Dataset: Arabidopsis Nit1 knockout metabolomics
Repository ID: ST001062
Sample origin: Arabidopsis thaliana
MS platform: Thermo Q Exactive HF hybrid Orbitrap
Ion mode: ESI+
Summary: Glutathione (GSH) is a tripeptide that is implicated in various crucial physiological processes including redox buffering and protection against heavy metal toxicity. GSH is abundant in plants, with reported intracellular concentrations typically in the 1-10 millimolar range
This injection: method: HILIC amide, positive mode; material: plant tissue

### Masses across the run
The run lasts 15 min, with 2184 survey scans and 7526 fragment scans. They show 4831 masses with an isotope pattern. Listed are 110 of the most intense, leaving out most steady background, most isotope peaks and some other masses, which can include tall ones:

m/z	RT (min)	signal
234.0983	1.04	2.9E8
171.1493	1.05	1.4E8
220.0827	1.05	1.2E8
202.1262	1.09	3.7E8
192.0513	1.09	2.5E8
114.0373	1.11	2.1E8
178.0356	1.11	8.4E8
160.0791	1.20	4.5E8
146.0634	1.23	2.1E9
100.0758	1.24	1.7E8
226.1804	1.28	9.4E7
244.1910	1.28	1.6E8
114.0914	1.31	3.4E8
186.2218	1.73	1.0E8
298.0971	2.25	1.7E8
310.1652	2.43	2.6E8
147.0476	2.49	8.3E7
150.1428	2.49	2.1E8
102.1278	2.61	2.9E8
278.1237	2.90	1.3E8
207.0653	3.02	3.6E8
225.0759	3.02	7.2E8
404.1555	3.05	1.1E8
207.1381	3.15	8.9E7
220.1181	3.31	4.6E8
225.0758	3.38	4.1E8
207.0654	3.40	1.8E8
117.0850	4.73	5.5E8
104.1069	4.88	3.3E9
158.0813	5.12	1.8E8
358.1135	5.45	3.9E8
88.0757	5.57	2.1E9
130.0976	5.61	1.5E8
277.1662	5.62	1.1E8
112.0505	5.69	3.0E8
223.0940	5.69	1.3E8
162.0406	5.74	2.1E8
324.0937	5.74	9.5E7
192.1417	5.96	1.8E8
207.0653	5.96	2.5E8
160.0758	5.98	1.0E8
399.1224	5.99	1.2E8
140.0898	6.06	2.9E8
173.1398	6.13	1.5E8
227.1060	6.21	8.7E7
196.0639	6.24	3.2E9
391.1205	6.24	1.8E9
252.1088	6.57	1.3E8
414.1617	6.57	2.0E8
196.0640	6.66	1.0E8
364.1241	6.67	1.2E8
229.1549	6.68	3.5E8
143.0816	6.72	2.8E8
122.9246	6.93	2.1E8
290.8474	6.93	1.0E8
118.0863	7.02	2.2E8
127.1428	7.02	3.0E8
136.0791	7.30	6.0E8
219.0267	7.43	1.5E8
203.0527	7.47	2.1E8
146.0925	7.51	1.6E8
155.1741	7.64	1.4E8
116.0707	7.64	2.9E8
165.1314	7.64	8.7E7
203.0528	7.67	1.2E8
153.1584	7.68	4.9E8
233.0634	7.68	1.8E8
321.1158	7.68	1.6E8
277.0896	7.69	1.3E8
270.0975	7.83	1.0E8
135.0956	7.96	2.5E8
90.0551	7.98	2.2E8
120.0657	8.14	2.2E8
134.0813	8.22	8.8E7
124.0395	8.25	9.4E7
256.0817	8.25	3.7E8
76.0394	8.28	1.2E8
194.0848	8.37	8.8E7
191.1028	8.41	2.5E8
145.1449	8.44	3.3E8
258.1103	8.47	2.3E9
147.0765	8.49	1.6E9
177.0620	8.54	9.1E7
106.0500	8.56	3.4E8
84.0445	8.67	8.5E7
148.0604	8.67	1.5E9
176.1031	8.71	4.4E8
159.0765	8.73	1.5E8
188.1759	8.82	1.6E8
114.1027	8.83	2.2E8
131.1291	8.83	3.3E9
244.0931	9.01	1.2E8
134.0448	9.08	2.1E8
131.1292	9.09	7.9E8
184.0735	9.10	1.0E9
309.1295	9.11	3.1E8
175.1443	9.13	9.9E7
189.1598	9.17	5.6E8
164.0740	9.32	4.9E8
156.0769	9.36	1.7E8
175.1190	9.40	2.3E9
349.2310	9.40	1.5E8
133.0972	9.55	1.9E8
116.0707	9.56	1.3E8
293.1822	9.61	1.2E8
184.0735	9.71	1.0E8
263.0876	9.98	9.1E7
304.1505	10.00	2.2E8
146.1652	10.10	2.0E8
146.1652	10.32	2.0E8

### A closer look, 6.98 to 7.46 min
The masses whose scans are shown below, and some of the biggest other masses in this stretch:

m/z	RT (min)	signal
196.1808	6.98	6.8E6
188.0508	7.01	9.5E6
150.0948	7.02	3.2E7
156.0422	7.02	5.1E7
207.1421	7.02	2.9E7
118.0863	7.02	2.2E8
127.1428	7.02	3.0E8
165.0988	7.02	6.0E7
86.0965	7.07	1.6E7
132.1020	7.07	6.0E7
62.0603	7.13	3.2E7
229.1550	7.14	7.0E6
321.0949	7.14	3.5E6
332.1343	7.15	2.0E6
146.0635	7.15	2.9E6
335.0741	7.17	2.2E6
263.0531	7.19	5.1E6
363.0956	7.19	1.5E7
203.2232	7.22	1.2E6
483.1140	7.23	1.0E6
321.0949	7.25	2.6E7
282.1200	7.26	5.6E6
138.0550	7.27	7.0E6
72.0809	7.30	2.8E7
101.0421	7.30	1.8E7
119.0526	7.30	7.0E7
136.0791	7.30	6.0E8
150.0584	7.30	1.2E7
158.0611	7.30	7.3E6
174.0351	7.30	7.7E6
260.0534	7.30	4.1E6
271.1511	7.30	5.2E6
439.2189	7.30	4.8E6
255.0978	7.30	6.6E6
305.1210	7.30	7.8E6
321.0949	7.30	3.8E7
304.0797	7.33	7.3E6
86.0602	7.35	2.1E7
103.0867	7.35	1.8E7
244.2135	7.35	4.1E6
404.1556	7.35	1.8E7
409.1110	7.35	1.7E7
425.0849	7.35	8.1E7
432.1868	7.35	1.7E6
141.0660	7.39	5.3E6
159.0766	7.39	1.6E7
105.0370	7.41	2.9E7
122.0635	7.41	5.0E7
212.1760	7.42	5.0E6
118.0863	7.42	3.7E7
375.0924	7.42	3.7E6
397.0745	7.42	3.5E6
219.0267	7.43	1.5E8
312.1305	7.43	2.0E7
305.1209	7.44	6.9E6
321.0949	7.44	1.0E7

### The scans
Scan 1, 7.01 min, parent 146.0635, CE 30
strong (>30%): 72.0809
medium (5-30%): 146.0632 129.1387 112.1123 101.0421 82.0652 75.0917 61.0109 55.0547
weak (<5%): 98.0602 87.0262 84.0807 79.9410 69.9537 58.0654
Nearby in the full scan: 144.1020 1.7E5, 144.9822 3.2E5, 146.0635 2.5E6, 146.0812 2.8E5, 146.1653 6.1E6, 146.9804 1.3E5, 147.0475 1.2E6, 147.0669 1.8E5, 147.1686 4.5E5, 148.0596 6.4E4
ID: C6H12NOS+; most likely C6H11NOS as [M+H]+. No structure assigned. Estimated probability 0.90. The spectrum may be mixed.
Candidates for C6H11NOS [M+H]+, with the chance of each: 2-propan-2-yl-1,3-thiazolidin-4-one, CC(C)C1NC(=O)CS1: 7%; 6,6-dimethylthiomorpholin-3-one, CC1(C)CNC(=O)CS1: 5%; 2-propyl-1,3-thiazolidin-4-one, CCCC1NC(=O)CS1: 4%; other: 84%
Peak assignments: 55.0547 = C4H7+; 61.0109 = C2H5S+; 72.0809 = C4H10N+; 82.0652 = C5H8N+; 84.0807 = C5H10N+; 87.0262 = C4H7S+; 98.0602 = C5H8NO+; 101.0421 = C5H9S+; 146.0632 = C6H12NOS+ (precursor)

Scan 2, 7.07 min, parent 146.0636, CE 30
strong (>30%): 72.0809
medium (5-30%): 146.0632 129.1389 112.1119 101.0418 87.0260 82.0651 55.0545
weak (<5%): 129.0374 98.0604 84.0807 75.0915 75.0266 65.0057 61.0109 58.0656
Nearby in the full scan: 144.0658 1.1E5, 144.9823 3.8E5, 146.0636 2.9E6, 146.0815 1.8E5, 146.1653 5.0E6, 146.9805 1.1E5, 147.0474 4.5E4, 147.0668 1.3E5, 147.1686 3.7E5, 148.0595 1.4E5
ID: [M+H]+ of C6H11NOS; a weak lead is 5-methylsulfinylpentyl nitrile, C[S+]([O-])CCCCC#N or something close to it. Estimated probability 0.51. Class: Sulfoxides. The spectrum may be mixed.
Candidates for C6H11NOS [M+H]+, with the chance of each: 5-methylsulfinylpentyl nitrile, C[S+]([O-])CCCCC#N: 38%; other: 62%
Peak assignments: 55.0545 = C4H7+; 58.0656 = C3H8N+; 61.0109 = C2H5S+; 72.0809 = C4H10N+; 82.0651 = C5H8N+; 87.0260 = C4H7S+; 98.0604 = C5H8NO+; 101.0418 = C5H9S+; 146.0632 = C6H12NOS+ (precursor)

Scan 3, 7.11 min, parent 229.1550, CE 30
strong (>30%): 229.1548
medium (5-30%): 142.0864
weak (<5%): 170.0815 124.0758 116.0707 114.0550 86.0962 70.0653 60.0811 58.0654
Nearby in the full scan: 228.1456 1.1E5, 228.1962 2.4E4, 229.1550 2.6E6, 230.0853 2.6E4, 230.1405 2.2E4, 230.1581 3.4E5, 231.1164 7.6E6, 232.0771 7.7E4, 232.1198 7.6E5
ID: Likely Tmap, CC(C(=O)N1CCCC1C(=O)[O-])[N+](C)(C)C (C11H21N2O3, [M]+). Estimated probability 0.70. Class: Carboxylic acids and derivatives.
Candidates for C11H20N2O3 [M]+, with the chance of each: Tmap, CC(C(=O)N1CCCC1C(=O)[O-])[N+](C)(C)C: 70%; other: 30%
Peak assignments: 58.0654 = C3H8N+; 60.0811 = C3H10N+ protonated trimethylamine; 70.0653 = C4H8N+ pyrrolinium (proline/pyrrolidine immonium); 86.0962 = C5H12N+; 114.0550 = C5H8NO2+; 116.0707 = C5H10NO2+; 124.0758 = C7H10NO+; 142.0864 = C7H12NO2+; 170.0815 = C8H12NO3+; 229.1548 = C11H21N2O3+ (precursor)

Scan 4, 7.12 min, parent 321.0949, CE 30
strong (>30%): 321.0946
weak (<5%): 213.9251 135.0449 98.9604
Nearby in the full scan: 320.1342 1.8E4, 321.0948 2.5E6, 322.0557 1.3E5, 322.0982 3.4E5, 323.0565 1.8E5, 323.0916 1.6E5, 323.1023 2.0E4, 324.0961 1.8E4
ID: The ion is C11H22KO8+. Another ion of the same compound would help confirm this.

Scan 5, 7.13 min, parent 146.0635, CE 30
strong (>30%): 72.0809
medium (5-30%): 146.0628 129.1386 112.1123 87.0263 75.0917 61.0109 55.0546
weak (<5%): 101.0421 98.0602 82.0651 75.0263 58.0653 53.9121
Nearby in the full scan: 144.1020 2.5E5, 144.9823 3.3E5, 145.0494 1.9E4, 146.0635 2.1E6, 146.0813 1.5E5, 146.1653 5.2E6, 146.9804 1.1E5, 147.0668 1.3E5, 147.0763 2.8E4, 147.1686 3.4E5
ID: C6H12NOS+; most likely C6H11NOS as [M+H]+. No structure assigned. Estimated probability 0.89. The spectrum may be mixed.
Candidates for C6H11NOS [M+H]+, with the chance of each: 2-propan-2-yl-1,3-thiazolidin-4-one, CC(C)C1NC(=O)CS1: 7%; 6,6-dimethylthiomorpholin-3-one, CC1(C)CNC(=O)CS1: 5%; 2-propyl-1,3-thiazolidin-4-one, CCCC1NC(=O)CS1: 4%; other: 84%
Peak assignments: 55.0546 = C4H7+; 58.0653 = C3H8N+; 61.0109 = C2H5S+; 72.0809 = C4H10N+; 82.0651 = C5H8N+; 87.0263 = C4H7S+; 98.0602 = C5H8NO+; 101.0421 = C5H9S+; 146.0628 = C6H12NOS+ (precursor)

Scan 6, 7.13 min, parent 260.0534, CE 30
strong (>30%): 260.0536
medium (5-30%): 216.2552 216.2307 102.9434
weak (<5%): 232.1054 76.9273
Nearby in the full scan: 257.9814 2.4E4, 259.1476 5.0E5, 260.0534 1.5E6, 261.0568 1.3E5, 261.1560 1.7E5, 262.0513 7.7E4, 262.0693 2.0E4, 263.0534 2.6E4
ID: The ion is C11H11NNaO5+. Another ion of the same compound would help confirm this.

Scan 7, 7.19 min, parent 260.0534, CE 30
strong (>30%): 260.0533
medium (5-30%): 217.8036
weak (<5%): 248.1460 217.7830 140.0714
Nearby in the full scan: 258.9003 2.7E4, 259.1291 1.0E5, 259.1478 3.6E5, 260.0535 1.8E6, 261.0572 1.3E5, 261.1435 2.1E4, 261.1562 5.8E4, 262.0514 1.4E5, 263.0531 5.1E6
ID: The ion is C11H11NNaO5+. Another ion of the same compound would help confirm this.

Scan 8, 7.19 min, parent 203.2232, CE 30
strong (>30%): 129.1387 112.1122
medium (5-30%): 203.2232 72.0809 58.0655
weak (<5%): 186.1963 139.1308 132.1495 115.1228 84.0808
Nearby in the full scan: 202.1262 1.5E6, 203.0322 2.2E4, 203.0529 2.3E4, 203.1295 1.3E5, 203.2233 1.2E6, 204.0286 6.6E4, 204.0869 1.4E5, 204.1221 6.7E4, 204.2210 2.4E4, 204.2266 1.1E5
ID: C10H27N4+; most likely C10H26N4 as [M+H]+. No structure assigned. Estimated probability 0.99. Class: Organonitrogen compounds.
Peak assignments: 58.0655 = C3H8N+; 72.0809 = C4H10N+; 84.0808 = C5H10N+; 129.1387 = C7H17N2+; 203.2232 = C10H27N4+ (precursor)

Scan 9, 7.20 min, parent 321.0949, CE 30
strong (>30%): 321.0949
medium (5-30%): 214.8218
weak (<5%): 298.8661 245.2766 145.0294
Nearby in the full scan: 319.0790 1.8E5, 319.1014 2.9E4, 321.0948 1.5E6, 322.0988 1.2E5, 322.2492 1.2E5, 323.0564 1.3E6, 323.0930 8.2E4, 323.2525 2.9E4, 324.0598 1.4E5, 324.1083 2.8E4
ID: The ion is C11H22KO8+. Another ion of the same compound would help confirm this.

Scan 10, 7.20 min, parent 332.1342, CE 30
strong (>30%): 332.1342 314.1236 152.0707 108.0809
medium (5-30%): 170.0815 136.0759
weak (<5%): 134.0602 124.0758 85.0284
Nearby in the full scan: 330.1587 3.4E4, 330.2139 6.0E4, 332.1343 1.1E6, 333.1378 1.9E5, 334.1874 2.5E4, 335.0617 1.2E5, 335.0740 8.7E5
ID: [M+H]+ of C14H21NO8; a weak lead is Pyridoxine + O-Hex, Cc1ncc(COC2OC(CO)C(O)C(O)C2O)c(CO)c1O or something close to it. Estimated probability 0.68. Class: Pyridines and derivatives.
Candidates for C14H21NO8 [M+H]+, with the chance of each: Pyridoxine + O-Hex, Cc1ncc(COC2OC(CO)C(O)C(O)C2O)c(CO)c1O: 24%; Cc1ncc(COCC2OC(O)C(O)C(O)C2O)c(CO)c1O: 6%; Cc1ncc(COC2(CO)OC(CO)C(O)C2O)c(CO)c1O: 4%; other: 66%
Peak assignments: 85.0284 = C4H5O2+; 108.0809 = C7H10N+; 124.0758 = C7H10NO+; 134.0602 = C8H8NO+; 136.0759 = C8H10NO+; 152.0707 = C8H10NO2+; 170.0815 = C8H12NO3+; 314.1236 = C14H20NO7+; 332.1342 = C14H22NO8+ (precursor)

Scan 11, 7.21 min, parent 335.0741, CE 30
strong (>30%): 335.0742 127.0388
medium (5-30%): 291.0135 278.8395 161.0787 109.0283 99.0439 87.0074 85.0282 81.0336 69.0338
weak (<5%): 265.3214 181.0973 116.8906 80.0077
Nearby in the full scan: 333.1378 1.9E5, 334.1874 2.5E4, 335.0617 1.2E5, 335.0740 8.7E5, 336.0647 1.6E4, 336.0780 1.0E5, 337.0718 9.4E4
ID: Ranked ion formulas (unconfirmed): C9H20O11P+, score 0.56; C14H16NaO8+, score 0.42. Top candidate: [M+H]+ of C9H19O11P. If C9H20O11P+: fragments: 127.0388 C6H7O3+, 109.0283 C6H5O2+, 99.0439 C5H7O2+, 87.0074 C3H3O3+, 85.0282 C4H5O2+, 81.0336 C5H5O+, 69.0338 C4H5O+. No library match.

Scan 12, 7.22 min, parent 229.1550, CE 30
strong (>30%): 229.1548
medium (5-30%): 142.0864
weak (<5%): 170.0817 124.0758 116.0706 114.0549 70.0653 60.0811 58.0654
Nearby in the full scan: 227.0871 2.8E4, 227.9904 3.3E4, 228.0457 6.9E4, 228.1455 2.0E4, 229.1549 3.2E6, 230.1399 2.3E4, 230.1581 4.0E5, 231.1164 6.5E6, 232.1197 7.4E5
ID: Likely Tmap, CC(C(=O)N1CCCC1C(=O)[O-])[N+](C)(C)C (C11H21N2O3, [M]+). Estimated probability 0.71. Class: Carboxylic acids and derivatives.
Candidates for C11H20N2O3 [M]+, with the chance of each: Tmap, CC(C(=O)N1CCCC1C(=O)[O-])[N+](C)(C)C: 71%; other: 29%
Peak assignments: 58.0654 = C3H8N+; 60.0811 = C3H10N+ protonated trimethylamine; 70.0653 = C4H8N+ pyrrolinium (proline/pyrrolidine immonium); 114.0549 = C5H8NO2+; 116.0706 = C5H10NO2+; 124.0758 = C7H10NO+; 142.0864 = C7H12NO2+; 170.0817 = C8H12NO3+; 229.1548 = C11H21N2O3+ (precursor)

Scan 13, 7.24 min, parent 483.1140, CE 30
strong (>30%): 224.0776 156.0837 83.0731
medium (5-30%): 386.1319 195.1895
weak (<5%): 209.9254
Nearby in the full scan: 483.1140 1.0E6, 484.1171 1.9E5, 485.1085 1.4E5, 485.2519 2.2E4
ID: [M+NH4]+ of C14H27NO10S3; best candidate, uncertain: (Methylsulfinyl)hexyl glucosinolate, C[S+]([O-])CCCCCCC(=NOS(=O)(=O)O)SC1OC(CO)C(O)C(O)C1O. Estimated probability 0.64. Class: Organooxygen compounds.
Candidates for C14H27NO10S3 [M+NH4]+, with the chance of each: (Methylsulfinyl)hexyl glucosinolate, C[S+]([O-])CCCCCCC(=NOS(=O)(=O)O)SC1OC(CO)C(O)C(O)C1O: 64%; other: 36%
Peak assignments: 156.0837 = C8H14NS+

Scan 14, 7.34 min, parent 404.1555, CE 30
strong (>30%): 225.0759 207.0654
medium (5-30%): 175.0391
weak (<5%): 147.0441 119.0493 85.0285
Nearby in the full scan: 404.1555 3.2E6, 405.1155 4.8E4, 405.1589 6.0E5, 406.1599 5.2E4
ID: [M+NH4]+ of C17H22O10; a weak lead is Sinapic acid O-glucoside, COc1cc(C=CC(=O)O)cc(OC)c1OC1OC(CO)C(O)C(O)C1O or something close to it. Estimated probability 0.52. Class: Organooxygen compounds.
Candidates for C17H22O10 [M+NH4]+, with the chance of each: Sinapic acid O-glucoside, COc1cc(C=CC(=O)O)cc(OC)c1OC1OC(CO)C(O)C(O)C1O: 26%; Sinapoylhexoside, COc1cc(C=CC(=O)OC2OC(CO)C(O)C(O)C2O)cc(OC)c1O: 26%; other: 48%
Peak assignments: 175.0391 = C10H7O3+; 207.0654 = C11H11O4+; 225.0759 = C11H13O5+

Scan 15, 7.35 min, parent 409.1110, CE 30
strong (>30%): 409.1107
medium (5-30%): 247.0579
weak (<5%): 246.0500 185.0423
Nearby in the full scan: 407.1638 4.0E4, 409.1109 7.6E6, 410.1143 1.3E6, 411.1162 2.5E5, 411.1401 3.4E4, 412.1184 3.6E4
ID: Appears at about the same time as scan 14, and together they fit one molecule, C17H22O10, as [M+NH4]+ there and [M+Na]+ here. The ion is then C17H22NaO10+.
Candidates for C17H22O10 [M+Na]+, with the chance of each: Sinapic acid O-glucoside, COc1cc(C=CC(=O)O)cc(OC)c1OC1OC(CO)C(O)C(O)C1O: 48%; Sinapoylhexoside, COc1cc(C=CC(=O)OC2OC(CO)C(O)C(O)C2O)cc(OC)c1O: 3%; other: 49%
Peak assignments: 185.0423 = C6H10NaO5+; 246.0500 = C11H11NaO5+•; 247.0579 = C11H12NaO5+; 409.1107 = C17H22NaO10+ (precursor)

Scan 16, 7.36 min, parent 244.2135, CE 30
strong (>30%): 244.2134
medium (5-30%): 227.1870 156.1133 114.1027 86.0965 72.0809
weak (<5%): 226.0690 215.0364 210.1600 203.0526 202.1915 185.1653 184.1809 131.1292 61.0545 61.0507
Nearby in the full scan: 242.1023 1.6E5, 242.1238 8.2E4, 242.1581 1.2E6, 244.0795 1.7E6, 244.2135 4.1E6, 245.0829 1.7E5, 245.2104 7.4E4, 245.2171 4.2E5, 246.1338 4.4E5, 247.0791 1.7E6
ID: C11H26N5O+; most likely C11H25N5O as [M+H]+. No structure assigned. Estimated probability 0.99. Class: Carboxylic acids and derivatives.
Peak assignments: 72.0809 = C4H10N+; 86.0965 = C5H12N+; 114.1027 = C5H12N3+; 131.1292 = C5H15N4+; 156.1133 = C7H14N3O+; 185.1653 = C10H21N2O+; 202.1915 = C10H24N3O+; 227.1870 = C11H23N4O+; 244.2134 = C11H26N5O+ (precursor)

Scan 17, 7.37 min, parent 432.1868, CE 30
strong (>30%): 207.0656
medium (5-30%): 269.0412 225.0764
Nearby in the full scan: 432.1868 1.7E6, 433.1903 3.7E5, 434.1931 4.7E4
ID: The ion is C19H30NO10+. Estimated probability 0.98.
Peak assignments: 207.0656 = C11H11O4+; 225.0764 = C11H13O5+

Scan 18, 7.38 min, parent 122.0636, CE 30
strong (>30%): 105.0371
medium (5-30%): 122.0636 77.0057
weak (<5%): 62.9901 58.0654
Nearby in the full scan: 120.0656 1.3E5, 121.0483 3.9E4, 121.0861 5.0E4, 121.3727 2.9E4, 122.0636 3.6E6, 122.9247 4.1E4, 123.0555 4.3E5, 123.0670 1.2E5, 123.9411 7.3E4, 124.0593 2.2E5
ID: The ion is C4H12NOS+. Estimated probability 1.00.
Peak assignments: 62.9901 = CH3OS+; 77.0057 = C2H5OS+; 105.0371 = C4H9OS+; 122.0636 = C4H12NOS+ (precursor)

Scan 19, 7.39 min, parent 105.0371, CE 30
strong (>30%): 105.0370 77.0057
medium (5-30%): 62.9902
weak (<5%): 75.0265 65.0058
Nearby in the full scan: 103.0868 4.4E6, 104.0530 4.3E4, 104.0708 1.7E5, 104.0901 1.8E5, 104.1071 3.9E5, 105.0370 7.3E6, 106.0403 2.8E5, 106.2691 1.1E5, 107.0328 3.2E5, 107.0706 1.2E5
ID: Appears at about the same time as scan 18, whose fragments include this mass, so it may be a piece broken off in the ion source. Without that clue: The ion is C4H9OS+. Estimated probability 1.00.
Peak assignments: 62.9902 = CH3OS+; 77.0057 = C2H5OS+; 105.0370 = C4H9OS+ (precursor)

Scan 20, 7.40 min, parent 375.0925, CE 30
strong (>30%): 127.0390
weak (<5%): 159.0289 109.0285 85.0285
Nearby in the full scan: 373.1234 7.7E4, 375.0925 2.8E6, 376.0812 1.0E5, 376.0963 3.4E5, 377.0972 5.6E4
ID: C15H19O11+; most likely C15H18O11 as [M+H]+. No structure assigned. Estimated probability 0.99.
Candidates for C15H18O11 [M+H]+, with the chance of each: Cc1occc(=O)c1OC1OC(COC(=O)CC(=O)O)C(O)C(O)C1O (in silico): 20%; other: 80%
Peak assignments: 127.0390 = C6H7O3+

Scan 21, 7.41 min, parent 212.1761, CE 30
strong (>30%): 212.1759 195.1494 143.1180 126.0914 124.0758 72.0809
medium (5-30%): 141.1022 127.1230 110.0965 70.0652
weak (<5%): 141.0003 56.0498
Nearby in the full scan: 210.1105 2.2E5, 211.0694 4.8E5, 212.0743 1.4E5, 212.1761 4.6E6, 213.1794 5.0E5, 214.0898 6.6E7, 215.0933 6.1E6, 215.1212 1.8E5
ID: C11H22N3O+; most likely C11H21N3O as [M+H]+. No structure assigned. Estimated probability 0.86.
Candidates for C11H21N3O [M+H]+, with the chance of each: C#CCC(=O)NCCCNCCCCN (in silico): 14%; other: 86%
Peak assignments: 70.0652 = C4H8N+; 72.0809 = C4H10N+; 110.0965 = C7H12N+; 124.0758 = C7H10NO+; 126.0914 = C7H12NO+; 127.1230 = C7H15N2+; 141.1022 = C7H13N2O+; 143.1180 = C7H15N2O+; 195.1494 = C11H19N2O+; 212.1759 = C11H22N3O+ (precursor)

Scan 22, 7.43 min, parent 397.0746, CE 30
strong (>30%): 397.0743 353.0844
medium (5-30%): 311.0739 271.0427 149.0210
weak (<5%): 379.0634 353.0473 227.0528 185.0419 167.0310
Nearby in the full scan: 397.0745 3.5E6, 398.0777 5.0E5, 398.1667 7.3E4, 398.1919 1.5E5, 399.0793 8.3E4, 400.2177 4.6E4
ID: Elutes with scan 20, and together they fit one molecule, C15H18O11, as [M+H]+ there and [M+Na]+ here. So this ion is probably C15H18NaO11+.
Candidates for C15H18O11 [M+Na]+, with the chance of each: Cc1occc(=O)c1OC1OC(COC(=O)CC(=O)O)C(O)C(O)C1O (in silico): 17%; Cc1cc(OC2OC(COC(=O)CC(=O)O)C(O)C(O)C2O)cc(=O)o1 (in silico): 3%; other: 80%
Peak assignments: 149.0210 = C6H6NaO3+; 185.0419 = C6H10NaO5+; 227.0528 = C8H12NaO6+; 271.0427 = C9H12NaO8+; 311.0739 = C12H16NaO8+; 353.0844 = C14H18NaO9+; 397.0743 = C15H18NaO11+ (precursor)

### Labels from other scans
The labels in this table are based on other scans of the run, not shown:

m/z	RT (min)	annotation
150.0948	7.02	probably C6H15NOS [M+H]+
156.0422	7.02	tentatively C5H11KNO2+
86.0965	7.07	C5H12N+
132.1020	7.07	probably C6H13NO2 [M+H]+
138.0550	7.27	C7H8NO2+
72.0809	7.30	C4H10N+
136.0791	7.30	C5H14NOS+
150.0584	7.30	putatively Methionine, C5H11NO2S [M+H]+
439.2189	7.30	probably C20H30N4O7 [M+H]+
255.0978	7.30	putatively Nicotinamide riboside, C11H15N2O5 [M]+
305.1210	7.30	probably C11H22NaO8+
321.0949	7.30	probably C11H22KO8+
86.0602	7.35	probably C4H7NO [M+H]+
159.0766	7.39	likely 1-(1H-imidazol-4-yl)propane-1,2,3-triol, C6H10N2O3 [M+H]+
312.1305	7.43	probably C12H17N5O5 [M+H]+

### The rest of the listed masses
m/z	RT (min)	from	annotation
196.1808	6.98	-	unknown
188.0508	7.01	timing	probably [M+K]+ of the molecule that gives 150.0948 (C6H15NOS)
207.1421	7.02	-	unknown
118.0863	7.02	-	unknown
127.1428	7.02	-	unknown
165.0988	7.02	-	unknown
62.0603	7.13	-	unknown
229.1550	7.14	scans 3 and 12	likely Tmap, C11H21N2O3 [M]+
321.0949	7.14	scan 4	probably C11H22KO8+
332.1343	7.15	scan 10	tentatively Pyridoxine + O-Hex or an isomer, C14H21NO8 [M+H]+
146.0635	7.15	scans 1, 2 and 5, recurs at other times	tentatively 5-methylsulfinylpentyl nitrile or an isomer, C6H11NOS [M+H]+ (the spectrum may be mixed) (perhaps background, or a peak's tail)
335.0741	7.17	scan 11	unknown
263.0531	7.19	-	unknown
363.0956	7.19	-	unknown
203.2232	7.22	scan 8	probably C10H26N4 [M+H]+
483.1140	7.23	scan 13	tentatively (Methylsulfinyl)hexyl glucosinolate, C14H27NO10S3 [M+NH4]+
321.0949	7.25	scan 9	probably C11H22KO8+
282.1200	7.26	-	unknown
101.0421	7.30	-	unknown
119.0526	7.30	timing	probably [M+H-NH3]+ of the molecule that gives 136.0791 (C5H13NOS)
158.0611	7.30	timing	probably [M+Na]+ of the molecule that gives 136.0791 (C5H13NOS)
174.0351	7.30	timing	probably [M+K]+ of the molecule that gives 136.0791 (C5H13NOS)
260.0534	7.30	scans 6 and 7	probably C11H11NNaO5+
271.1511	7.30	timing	probably [2M+H]+ of the molecule that gives 136.0791 (C5H13NOS)
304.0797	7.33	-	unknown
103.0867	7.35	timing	probably [M+NH4]+ of the molecule that gives 86.0602 (C4H7NO)
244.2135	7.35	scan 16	probably C11H25N5O [M+H]+
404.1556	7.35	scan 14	tentatively Sinapic acid O-glucoside or an isomer, C17H22O10 [M+NH4]+
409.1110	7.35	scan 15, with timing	probably [M+Na]+ of the molecule that gives 404.1556 (tentatively Sinapic acid O-glucoside or an isomer)
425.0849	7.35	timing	probably [M+K]+ of the molecule that gives 404.1556 (tentatively Sinapic acid O-glucoside or an isomer)
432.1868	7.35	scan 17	C19H30NO10+
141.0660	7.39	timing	probably [M+H-H2O]+ of the molecule that gives 159.0766 (likely 1-(1H-imidazol-4-yl)propane-1,2,3-triol)
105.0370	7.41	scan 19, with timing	C4H9OS+, probably an in-source fragment of the molecule that gives 122.0635 (C4H12NOS+)
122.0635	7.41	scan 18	C4H12NOS+
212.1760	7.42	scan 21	probably C11H21N3O [M+H]+
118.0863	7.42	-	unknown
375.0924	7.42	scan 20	probably C15H18O11 [M+H]+
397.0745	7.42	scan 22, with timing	probably [M+Na]+ of the molecule that gives 375.0924 (C15H18O11)
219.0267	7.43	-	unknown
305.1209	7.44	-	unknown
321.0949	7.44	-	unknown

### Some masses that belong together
- At 7.02 min, 2 masses probably come from one molecule, C6H15NOS: 150.0948 [M+H]+ and 188.0508 [M+K]+.
- At 7.30 min, 5 masses probably come from one molecule, C5H13NOS: 136.0791 [M+H]+, 158.0611 [M+Na]+, 174.0351 [M+K]+, 271.1511 [2M+H]+ and 119.0526 [M+H-NH3]+.
- At 7.35 min, 3 masses probably come from one molecule, tentatively Sinapic acid O-glucoside or an isomer (C17H22O10): 404.1556 [M+NH4]+, 409.1110 [M+Na]+ and 425.0849 [M+K]+.
- At 7.35 min, 2 masses probably come from one molecule, C4H7NO: 86.0602 [M+H]+ and 103.0867 [M+NH4]+.
- At 7.39 min, 2 masses probably come from one molecule, likely 1-(1H-imidazol-4-yl)propane-1,2,3-triol (C6H10N2O3): 159.0766 [M+H]+ and 141.0660 [M+H-H2O]+.
- At 7.42 min, 2 masses probably come from one molecule, C15H18O11: 375.0924 [M+H]+ and 397.0745 [M+Na]+.